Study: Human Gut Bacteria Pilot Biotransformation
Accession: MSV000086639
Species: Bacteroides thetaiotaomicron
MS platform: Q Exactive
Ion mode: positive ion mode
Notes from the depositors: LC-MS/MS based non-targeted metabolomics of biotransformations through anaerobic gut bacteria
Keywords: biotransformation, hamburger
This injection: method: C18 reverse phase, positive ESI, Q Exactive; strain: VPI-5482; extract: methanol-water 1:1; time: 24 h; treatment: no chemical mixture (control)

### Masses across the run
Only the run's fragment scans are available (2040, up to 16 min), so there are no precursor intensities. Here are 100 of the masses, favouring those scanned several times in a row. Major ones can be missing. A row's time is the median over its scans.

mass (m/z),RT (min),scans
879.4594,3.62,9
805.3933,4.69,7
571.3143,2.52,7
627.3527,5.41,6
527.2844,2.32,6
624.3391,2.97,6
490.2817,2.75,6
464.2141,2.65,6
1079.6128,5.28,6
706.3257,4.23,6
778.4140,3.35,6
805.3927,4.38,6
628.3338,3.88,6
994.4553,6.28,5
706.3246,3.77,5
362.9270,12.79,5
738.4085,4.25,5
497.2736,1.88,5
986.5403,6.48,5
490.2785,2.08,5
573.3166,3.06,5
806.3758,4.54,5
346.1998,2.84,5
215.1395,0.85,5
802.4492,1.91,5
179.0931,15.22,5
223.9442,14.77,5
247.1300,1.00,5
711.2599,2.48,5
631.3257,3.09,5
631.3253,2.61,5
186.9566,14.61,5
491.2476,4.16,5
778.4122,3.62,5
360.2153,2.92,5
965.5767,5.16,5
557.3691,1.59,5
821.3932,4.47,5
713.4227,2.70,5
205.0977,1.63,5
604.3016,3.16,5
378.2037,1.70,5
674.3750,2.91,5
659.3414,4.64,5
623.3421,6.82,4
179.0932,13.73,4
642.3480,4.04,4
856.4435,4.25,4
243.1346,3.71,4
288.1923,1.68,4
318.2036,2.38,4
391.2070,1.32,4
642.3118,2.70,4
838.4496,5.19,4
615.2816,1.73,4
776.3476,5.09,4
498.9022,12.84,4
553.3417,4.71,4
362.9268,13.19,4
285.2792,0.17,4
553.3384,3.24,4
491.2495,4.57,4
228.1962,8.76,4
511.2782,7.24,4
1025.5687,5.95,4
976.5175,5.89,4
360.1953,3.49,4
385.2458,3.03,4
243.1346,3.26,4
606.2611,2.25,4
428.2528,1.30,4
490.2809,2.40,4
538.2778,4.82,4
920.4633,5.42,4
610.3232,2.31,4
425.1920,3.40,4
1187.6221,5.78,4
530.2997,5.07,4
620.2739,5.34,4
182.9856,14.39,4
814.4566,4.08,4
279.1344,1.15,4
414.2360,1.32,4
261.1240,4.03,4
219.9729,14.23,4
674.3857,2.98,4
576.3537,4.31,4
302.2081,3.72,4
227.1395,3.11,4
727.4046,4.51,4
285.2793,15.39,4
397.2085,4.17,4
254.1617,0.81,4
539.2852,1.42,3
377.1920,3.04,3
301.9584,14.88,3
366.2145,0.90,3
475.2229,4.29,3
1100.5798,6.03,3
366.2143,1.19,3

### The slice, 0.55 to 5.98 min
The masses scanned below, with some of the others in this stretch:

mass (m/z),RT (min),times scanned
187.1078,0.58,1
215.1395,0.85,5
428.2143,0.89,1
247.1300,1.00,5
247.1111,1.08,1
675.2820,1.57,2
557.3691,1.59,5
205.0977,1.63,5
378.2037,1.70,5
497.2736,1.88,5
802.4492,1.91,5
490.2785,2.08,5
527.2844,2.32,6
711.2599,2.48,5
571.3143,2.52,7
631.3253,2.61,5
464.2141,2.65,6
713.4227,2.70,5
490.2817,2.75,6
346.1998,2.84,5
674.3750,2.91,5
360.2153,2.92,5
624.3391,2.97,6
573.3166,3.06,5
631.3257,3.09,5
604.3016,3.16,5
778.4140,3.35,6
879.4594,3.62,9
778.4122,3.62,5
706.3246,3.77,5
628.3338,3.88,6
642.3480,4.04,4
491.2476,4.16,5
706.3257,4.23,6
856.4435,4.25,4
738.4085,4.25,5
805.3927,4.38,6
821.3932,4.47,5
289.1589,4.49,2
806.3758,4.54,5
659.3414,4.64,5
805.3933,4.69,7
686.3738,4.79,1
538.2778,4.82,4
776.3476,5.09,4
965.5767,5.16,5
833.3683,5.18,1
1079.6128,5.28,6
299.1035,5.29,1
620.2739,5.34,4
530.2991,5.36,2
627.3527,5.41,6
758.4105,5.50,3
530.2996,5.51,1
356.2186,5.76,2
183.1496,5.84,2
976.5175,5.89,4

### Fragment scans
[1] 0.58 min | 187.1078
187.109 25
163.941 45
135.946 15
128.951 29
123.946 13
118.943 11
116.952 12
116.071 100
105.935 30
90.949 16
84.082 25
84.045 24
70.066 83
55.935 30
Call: C8H15N2O3+; most likely C8H14N2O3 as [M+H]+. No structure assigned. Class: Carboxylic acids and derivatives.
Peak formulas, by exact mass: 187.109 C8H15N2O3+ precursor; 116.071 C5H10NO2+ (loss of C3H5NO); 84.082 C5H10N+; 84.045 C4H6NO+; 70.066 C4H8N+
Structure candidates for C8H14N2O3 [M+H]+, most likely first: 44% Alanyl-proline, CC(N)C(=O)N1CCCC1C(=O)O; 6% 1-[2-(methylamino)acetyl]pyrrolidine-2-carboxylic acid, CNCC(=O)N1CCCC1C(=O)O; 50% none of these

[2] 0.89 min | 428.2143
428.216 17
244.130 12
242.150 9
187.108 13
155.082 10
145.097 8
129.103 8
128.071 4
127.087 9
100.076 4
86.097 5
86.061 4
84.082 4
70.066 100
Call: By mass alone: 155.082 C7H11N2O2+, 145.097 C6H13N2O2+, 129.103 C6H13N2O+, 127.087 C6H11N2O+.

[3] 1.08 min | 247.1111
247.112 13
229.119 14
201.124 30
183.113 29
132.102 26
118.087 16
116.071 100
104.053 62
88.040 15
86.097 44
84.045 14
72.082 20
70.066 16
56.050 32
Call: [M+H]+ of C10H18N2O3S; probably Methionylproline, CSCCC(N)C(=O)N1CCCC1C(=O)O or a near isomer.
Peak formulas, by exact mass: 247.112 C10H19N2O3S+ precursor; 201.124 C9H17N2O3+ (loss of CH2S); 183.113 C9H15N2O2+ (loss of CH4OS); 132.102 C6H14NO2+; 118.087 C5H12NO2+; 116.071 C5H10NO2+; 104.053 C4H10NS+; 88.040 C3H6NO2+; 86.097 C5H12N+; 84.045 C4H6NO+; 72.082 C4H10N+; 70.066 C4H8N+; 56.050 C3H6N+

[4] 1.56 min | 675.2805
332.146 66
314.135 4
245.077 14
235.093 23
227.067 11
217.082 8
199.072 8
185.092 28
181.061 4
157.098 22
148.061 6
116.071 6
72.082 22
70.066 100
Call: By mass alone: 157.098 C7H13N2O2+, 148.061 C5H10NO4+, 116.071 C5H10NO2+.

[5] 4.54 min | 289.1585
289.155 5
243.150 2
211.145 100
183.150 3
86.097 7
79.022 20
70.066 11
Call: Ion C13H25N2O3S+; neutral C13H24N2O3S, RDBE 3; structure open.
Peak formulas, by exact mass: 211.145 C11H19N2O2+ (loss of C2H6OS); 86.097 C5H12N+; 79.022 C2H7OS+; 70.066 C4H8N+

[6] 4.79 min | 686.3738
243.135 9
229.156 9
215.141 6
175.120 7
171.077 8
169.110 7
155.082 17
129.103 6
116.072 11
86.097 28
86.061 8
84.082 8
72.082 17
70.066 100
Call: Ion formula C30H52N7O11+; adduct and structure open. This ion alone may not settle the call.
Peak formulas, by exact mass: 243.135 C11H19N2O4+; 229.156 C11H21N2O3+; 215.141 C10H19N2O3+; 175.120 C6H15N4O2+; 171.077 C7H11N2O3+; 169.110 C7H13N4O+; 155.082 C7H11N2O2+; 129.103 C6H13N2O+; 116.072 C5H10NO2+; 86.097 C5H12N+; 86.061 C4H8NO+; 84.082 C5H10N+; 72.082 C4H10N+; 70.066 C4H8N+

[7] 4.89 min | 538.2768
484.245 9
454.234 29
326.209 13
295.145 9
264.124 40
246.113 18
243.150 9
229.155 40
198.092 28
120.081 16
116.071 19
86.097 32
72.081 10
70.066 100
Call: C26H40N3O9+; most likely C26H39N3O9 as [M+H]+. No structure assigned. Class: Carboxylic acids and derivatives.
Peak formulas, by exact mass: 484.245 C26H34N3O6+ (loss of 3 H2O); 454.234 C25H32N3O5+; 326.209 C16H28N3O4+; 295.145 C18H19N2O2+; 264.124 C14H18NO4+; 246.113 C14H16NO3+; 243.150 C15H19N2O+; 229.155 C11H21N2O3+; 198.092 C13H12NO+; 120.081 C8H10N+; 116.071 C5H10NO2+; 86.097 C5H12N+; 72.081 C4H10N+; 70.066 C4H8N+
Structure candidates for C26H39N3O9 [M+H]+, most likely first: 9% CCC(C)C(NC(=O)C1CCCN1C(=O)C(Cc1ccccc1)NCC(=O)C(O)C(O)C(O)CO)C(=O)O (in silico); 7% CC(C)CC(NC(=O)C1CCCN1C(=O)C(Cc1ccccc1)NCC(=O)C(O)C(O)C(O)CO)C(=O)O (in silico); 84% none of these

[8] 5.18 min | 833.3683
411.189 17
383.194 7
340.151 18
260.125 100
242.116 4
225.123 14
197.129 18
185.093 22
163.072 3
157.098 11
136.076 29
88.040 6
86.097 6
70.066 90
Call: Ion formula C37H53N8O14+; adduct and structure open. Class: Polypeptides.
Peak formulas, by exact mass: 340.151 C15H22N3O6+; 260.125 C10H18N3O5+; 225.123 C11H17N2O3+; 197.129 C10H17N2O2+; 185.093 C8H13N2O3+; 157.098 C7H13N2O2+; 136.076 C8H10NO+; 88.040 C3H6NO2+; 86.097 C5H12N+; 70.066 C4H8N+

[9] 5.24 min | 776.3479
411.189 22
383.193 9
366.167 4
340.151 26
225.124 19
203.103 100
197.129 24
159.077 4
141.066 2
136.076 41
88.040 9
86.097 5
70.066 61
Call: Ion formula C35H50N7O13+; adduct and structure open. Class: Polypeptides.
Peak formulas, by exact mass: 340.151 C15H22N3O6+; 225.124 C11H17N2O3+; 203.103 C8H15N2O4+; 197.129 C10H17N2O2+; 136.076 C8H10NO+; 88.040 C3H6NO2+; 86.097 C5H12N+; 70.066 C4H8N+

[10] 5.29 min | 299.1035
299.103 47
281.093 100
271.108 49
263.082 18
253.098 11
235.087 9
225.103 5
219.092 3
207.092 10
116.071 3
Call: C16H15N2O4+; most likely C16H14N2O4 as [M+H]+. No structure assigned.
Peak formulas, by exact mass: 299.103 C16H15N2O4+ precursor; 281.093 C16H13N2O3+ (loss of H2O); 271.108 C15H15N2O3+ (loss of CO); 263.082 C16H11N2O2+ (loss of 2 H2O); 253.098 C15H13N2O2+ (loss of CH2O2); 235.087 C15H11N2O+ (loss of CH2O2 + H2O); 225.103 C14H13N2O+ (loss of C2H2O3); 207.092 C14H11N2+ (loss of C2H4O4)
Structure candidates for C16H14N2O4 [M+H]+, most likely first: 17% O=C(O)CCCc1nc(C(=O)O)cc2c1[nH]c1ccccc12 (in silico); 83% none of these

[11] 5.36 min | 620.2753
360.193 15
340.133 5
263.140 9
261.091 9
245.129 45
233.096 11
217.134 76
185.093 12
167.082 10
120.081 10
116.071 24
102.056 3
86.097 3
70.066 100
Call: C29H42N5O8S+; most likely C29H41N5O8S as [M+H]+. No structure assigned.
Peak formulas, by exact mass: 263.140 C14H19N2O3+; 261.091 C10H17N2O4S+; 245.129 C14H17N2O2+; 217.134 C13H17N2O+; 185.093 C8H13N2O3+; 167.082 C8H11N2O2+; 120.081 C8H10N+; 116.071 C5H10NO2+; 70.066 C4H8N+
Structure candidates for C29H41N5O8S [M+H]+, most likely first: 23% CSCCC(NC(=O)C(N)CCC(=O)O)C(=O)N1CCCC1C(=O)NC(Cc1ccccc1)C(=O)N1CCCC1C(=O)O (in silico); 77% none of these

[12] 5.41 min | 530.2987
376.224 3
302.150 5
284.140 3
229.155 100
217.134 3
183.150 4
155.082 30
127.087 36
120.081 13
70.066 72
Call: C27H40N5O6+; most likely C27H39N5O6 as [M+H]+. No structure assigned. Class: Polypeptides.
Peak formulas, by exact mass: 302.150 C16H20N3O3+; 229.155 C11H21N2O3+; 183.150 C10H19N2O+; 155.082 C7H11N2O2+; 127.087 C6H11N2O+; 120.081 C8H10N+; 70.066 C4H8N+
Structure candidates for C27H39N5O6 [M+H]+, most likely first: 49% CCC(C)C(NC(=O)C1CCCN1C(=O)C(Cc1ccccc1)NC(=O)C1CCCN1C(=O)CN)C(=O)O; 21% CC(C)CC(NC(=O)C1CCCN1C(=O)C(Cc1ccccc1)NC(=O)C1CCCN1C(=O)CN)C(=O)O; 30% none of these

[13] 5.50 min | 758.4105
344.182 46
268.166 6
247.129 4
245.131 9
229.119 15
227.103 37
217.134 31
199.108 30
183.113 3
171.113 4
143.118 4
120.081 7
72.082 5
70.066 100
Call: Ion formula C37H56N7O10+; adduct and structure open. Class: Carboxylic acids and derivatives.
Peak formulas, by exact mass: 344.182 C15H26N3O6+; 268.166 C13H22N3O3+; 229.119 C10H17N2O4+; 227.103 C10H15N2O4+; 217.134 C13H17N2O+; 199.108 C9H15N2O3+; 171.113 C8H15N2O2+; 120.081 C8H10N+; 72.082 C4H10N+; 70.066 C4H8N+

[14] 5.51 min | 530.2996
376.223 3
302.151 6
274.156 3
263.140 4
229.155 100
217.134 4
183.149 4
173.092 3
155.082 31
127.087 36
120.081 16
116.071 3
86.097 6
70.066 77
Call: C27H40N5O6+; most likely C27H39N5O6 as [M+H]+. No structure assigned. Class: Polypeptides.
Peak formulas, by exact mass: 302.151 C16H20N3O3+; 263.140 C14H19N2O3+; 229.155 C11H21N2O3+; 155.082 C7H11N2O2+; 127.087 C6H11N2O+; 120.081 C8H10N+; 86.097 C5H12N+; 70.066 C4H8N+
Structure candidates for C27H39N5O6 [M+H]+, most likely first: 49% CCC(C)C(NC(=O)C1CCCN1C(=O)C(Cc1ccccc1)NC(=O)C1CCCN1C(=O)CN)C(=O)O; 21% CC(C)CC(NC(=O)C1CCCN1C(=O)C(Cc1ccccc1)NC(=O)C1CCCN1C(=O)CN)C(=O)O; 30% none of these

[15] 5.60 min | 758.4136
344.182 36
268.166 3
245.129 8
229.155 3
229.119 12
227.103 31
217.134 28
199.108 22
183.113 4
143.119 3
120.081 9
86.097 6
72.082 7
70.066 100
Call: Ion formula C37H56N7O10+; adduct and structure open. Class: Carboxylic acids and derivatives.
Peak formulas, by exact mass: 344.182 C15H26N3O6+; 245.129 C14H17N2O2+; 229.119 C10H17N2O4+; 227.103 C10H15N2O4+; 217.134 C13H17N2O+; 199.108 C9H15N2O3+; 120.081 C8H10N+; 86.097 C5H12N+; 72.082 C4H10N+; 70.066 C4H8N+

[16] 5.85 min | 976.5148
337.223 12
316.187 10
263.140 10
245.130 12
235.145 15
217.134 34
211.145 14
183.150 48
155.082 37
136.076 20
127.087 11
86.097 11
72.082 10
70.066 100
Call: C49H70N9O12+; most likely C49H69N9O12 as [M+H]+. No structure assigned. Class: Carboxylic acids and derivatives.
Peak formulas, by exact mass: 337.223 C16H33O7+; 316.187 C14H26N3O5+; 263.140 C14H19N2O3+; 245.130 C14H17N2O2+; 235.145 C13H19N2O2+; 217.134 C13H17N2O+; 211.145 C11H19N2O2+; 183.150 C10H19N2O+; 155.082 C7H11N2O2+; 136.076 C8H10NO+; 127.087 C6H11N2O+; 86.097 C5H12N+; 72.082 C4H10N+; 70.066 C4H8N+
Structure candidates for C49H69N9O12 [M+H]+, most likely first: 11% CCC(C)C(NC(=O)C1CCCN1C(=O)CNC(=O)C1CCCN1C(=O)C(Cc1ccccc1)NC(=O)C1CCCN1C(=O)C(NC(=O)C(N)Cc1ccc(O)cc1)C(C)C)C(=O)NC(CO)C(=O)O (in silico); 89% none of these

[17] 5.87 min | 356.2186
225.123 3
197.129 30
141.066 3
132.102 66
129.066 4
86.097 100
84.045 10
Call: Ion formula C17H30N3O5+; adduct and structure open.
Peak formulas, by exact mass: 197.129 C10H17N2O2+; 132.102 C6H14NO2+; 129.066 C5H9N2O2+; 86.097 C5H12N+; 84.045 C4H6NO+

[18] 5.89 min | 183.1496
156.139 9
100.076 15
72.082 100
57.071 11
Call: Ion formula C10H19N2O+; adduct and structure open.
Peak formulas, by exact mass: 156.139 C9H18NO+ (loss of HCN); 100.076 C5H10NO+ (loss of C5H9N); 72.082 C4H10N+; 57.071 C4H9+

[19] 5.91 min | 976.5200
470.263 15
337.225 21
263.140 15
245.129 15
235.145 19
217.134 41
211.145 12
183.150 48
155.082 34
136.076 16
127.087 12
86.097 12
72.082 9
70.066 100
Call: C49H70N9O12+; most likely C49H69N9O12 as [M+H]+. No structure assigned. Class: Carboxylic acids and derivatives.
Peak formulas, by exact mass: 337.225 C17H29N4O3+; 263.140 C14H19N2O3+; 245.129 C14H17N2O2+; 235.145 C13H19N2O2+; 217.134 C13H17N2O+; 211.145 C11H19N2O2+; 183.150 C10H19N2O+; 155.082 C7H11N2O2+; 136.076 C8H10NO+; 127.087 C6H11N2O+; 86.097 C5H12N+; 72.082 C4H10N+; 70.066 C4H8N+
Structure candidates for C49H69N9O12 [M+H]+, most likely first: 11% CCC(C)C(NC(=O)C1CCCN1C(=O)CNC(=O)C1CCCN1C(=O)C(Cc1ccccc1)NC(=O)C1CCCN1C(=O)C(NC(=O)C(N)Cc1ccc(O)cc1)C(C)C)C(=O)NC(CO)C(=O)O (in silico); 89% none of these

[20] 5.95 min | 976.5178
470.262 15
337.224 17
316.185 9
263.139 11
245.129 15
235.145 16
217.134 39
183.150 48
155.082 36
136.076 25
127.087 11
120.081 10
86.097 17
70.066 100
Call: C49H70N9O12+; most likely C49H69N9O12 as [M+H]+. No structure assigned. Class: Carboxylic acids and derivatives.
Peak formulas, by exact mass: 316.185 C10H22N9O3+; 263.139 C12H17N5O2+•; 245.129 C14H17N2O2+; 235.145 C13H19N2O2+; 217.134 C13H17N2O+; 183.150 C10H19N2O+; 155.082 C7H11N2O2+; 136.076 C8H10NO+; 127.087 C6H11N2O+; 120.081 C8H10N+; 86.097 C5H12N+; 70.066 C4H8N+
Structure candidates for C49H69N9O12 [M+H]+, most likely first: 11% CCC(C)C(NC(=O)C1CCCN1C(=O)CNC(=O)C1CCCN1C(=O)C(Cc1ccccc1)NC(=O)C1CCCN1C(=O)C(NC(=O)C(N)Cc1ccc(O)cc1)C(C)C)C(=O)NC(CO)C(=O)O (in silico); 89% none of these

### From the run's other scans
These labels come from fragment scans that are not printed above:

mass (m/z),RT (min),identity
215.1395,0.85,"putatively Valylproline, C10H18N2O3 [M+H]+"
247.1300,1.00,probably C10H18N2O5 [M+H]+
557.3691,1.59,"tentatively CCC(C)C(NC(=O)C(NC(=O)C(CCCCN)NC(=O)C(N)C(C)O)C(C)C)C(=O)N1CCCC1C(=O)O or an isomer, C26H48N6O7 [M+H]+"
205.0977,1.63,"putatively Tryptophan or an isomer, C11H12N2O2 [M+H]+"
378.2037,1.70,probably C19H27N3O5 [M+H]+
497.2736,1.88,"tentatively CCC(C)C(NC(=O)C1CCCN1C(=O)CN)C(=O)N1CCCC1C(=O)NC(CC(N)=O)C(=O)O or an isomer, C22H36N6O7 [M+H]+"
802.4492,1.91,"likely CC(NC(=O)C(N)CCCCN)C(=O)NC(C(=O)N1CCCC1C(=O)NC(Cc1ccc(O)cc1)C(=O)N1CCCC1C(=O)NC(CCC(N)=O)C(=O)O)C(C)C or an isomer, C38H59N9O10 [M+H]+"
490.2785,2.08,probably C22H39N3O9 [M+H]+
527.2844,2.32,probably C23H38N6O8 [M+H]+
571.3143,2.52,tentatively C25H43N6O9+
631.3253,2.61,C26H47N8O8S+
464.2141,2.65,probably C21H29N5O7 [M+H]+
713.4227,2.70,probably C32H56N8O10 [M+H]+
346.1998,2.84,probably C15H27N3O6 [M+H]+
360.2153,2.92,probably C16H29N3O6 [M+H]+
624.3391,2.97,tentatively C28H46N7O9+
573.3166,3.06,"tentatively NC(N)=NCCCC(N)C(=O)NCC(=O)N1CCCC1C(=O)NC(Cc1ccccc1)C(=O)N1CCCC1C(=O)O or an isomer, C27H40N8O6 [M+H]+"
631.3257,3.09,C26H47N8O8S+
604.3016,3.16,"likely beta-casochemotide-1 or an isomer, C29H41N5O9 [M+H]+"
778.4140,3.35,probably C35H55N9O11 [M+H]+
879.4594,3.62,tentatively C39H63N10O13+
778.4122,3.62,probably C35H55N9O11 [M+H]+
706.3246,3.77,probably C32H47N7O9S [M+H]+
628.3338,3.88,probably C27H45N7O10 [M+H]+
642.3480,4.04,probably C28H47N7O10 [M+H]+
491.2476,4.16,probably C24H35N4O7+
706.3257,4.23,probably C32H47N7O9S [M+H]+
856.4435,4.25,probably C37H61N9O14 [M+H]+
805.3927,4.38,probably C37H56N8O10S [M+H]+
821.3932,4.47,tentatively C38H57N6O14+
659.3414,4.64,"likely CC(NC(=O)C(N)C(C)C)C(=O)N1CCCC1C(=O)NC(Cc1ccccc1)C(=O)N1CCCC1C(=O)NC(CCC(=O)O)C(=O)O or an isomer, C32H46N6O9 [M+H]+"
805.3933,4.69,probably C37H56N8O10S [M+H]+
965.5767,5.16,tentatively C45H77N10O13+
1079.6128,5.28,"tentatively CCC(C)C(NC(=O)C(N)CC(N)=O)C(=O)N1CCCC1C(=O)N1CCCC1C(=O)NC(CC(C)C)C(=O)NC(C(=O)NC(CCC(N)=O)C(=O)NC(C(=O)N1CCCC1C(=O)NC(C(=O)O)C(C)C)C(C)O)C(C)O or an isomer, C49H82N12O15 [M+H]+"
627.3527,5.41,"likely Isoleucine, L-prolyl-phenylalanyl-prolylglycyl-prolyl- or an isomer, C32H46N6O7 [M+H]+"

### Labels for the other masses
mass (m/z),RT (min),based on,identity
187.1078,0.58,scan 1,probably C8H14N2O3 [M+H]+
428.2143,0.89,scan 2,not assigned
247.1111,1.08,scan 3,"likely Methionylproline or an isomer, C10H18N2O3S [M+H]+"
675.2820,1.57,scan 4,not assigned
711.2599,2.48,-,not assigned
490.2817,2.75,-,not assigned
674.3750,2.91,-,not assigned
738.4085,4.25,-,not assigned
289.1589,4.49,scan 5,C13H25N2O3S+
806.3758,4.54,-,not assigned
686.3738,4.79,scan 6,probably C30H52N7O11+
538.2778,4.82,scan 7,probably C26H39N3O9 [M+H]+
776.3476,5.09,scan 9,C35H50N7O13+
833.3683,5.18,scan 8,C37H53N8O14+
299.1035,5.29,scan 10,probably C16H14N2O4 [M+H]+
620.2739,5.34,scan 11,probably C29H41N5O8S [M+H]+
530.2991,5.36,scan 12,probably C27H39N5O6 [M+H]+
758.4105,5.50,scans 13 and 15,C37H56N7O10+
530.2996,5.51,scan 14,probably C27H39N5O6 [M+H]+
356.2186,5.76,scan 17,C17H30N3O5+
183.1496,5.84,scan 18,C10H19N2O+
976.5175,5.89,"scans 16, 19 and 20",probably C49H69N9O12 [M+H]+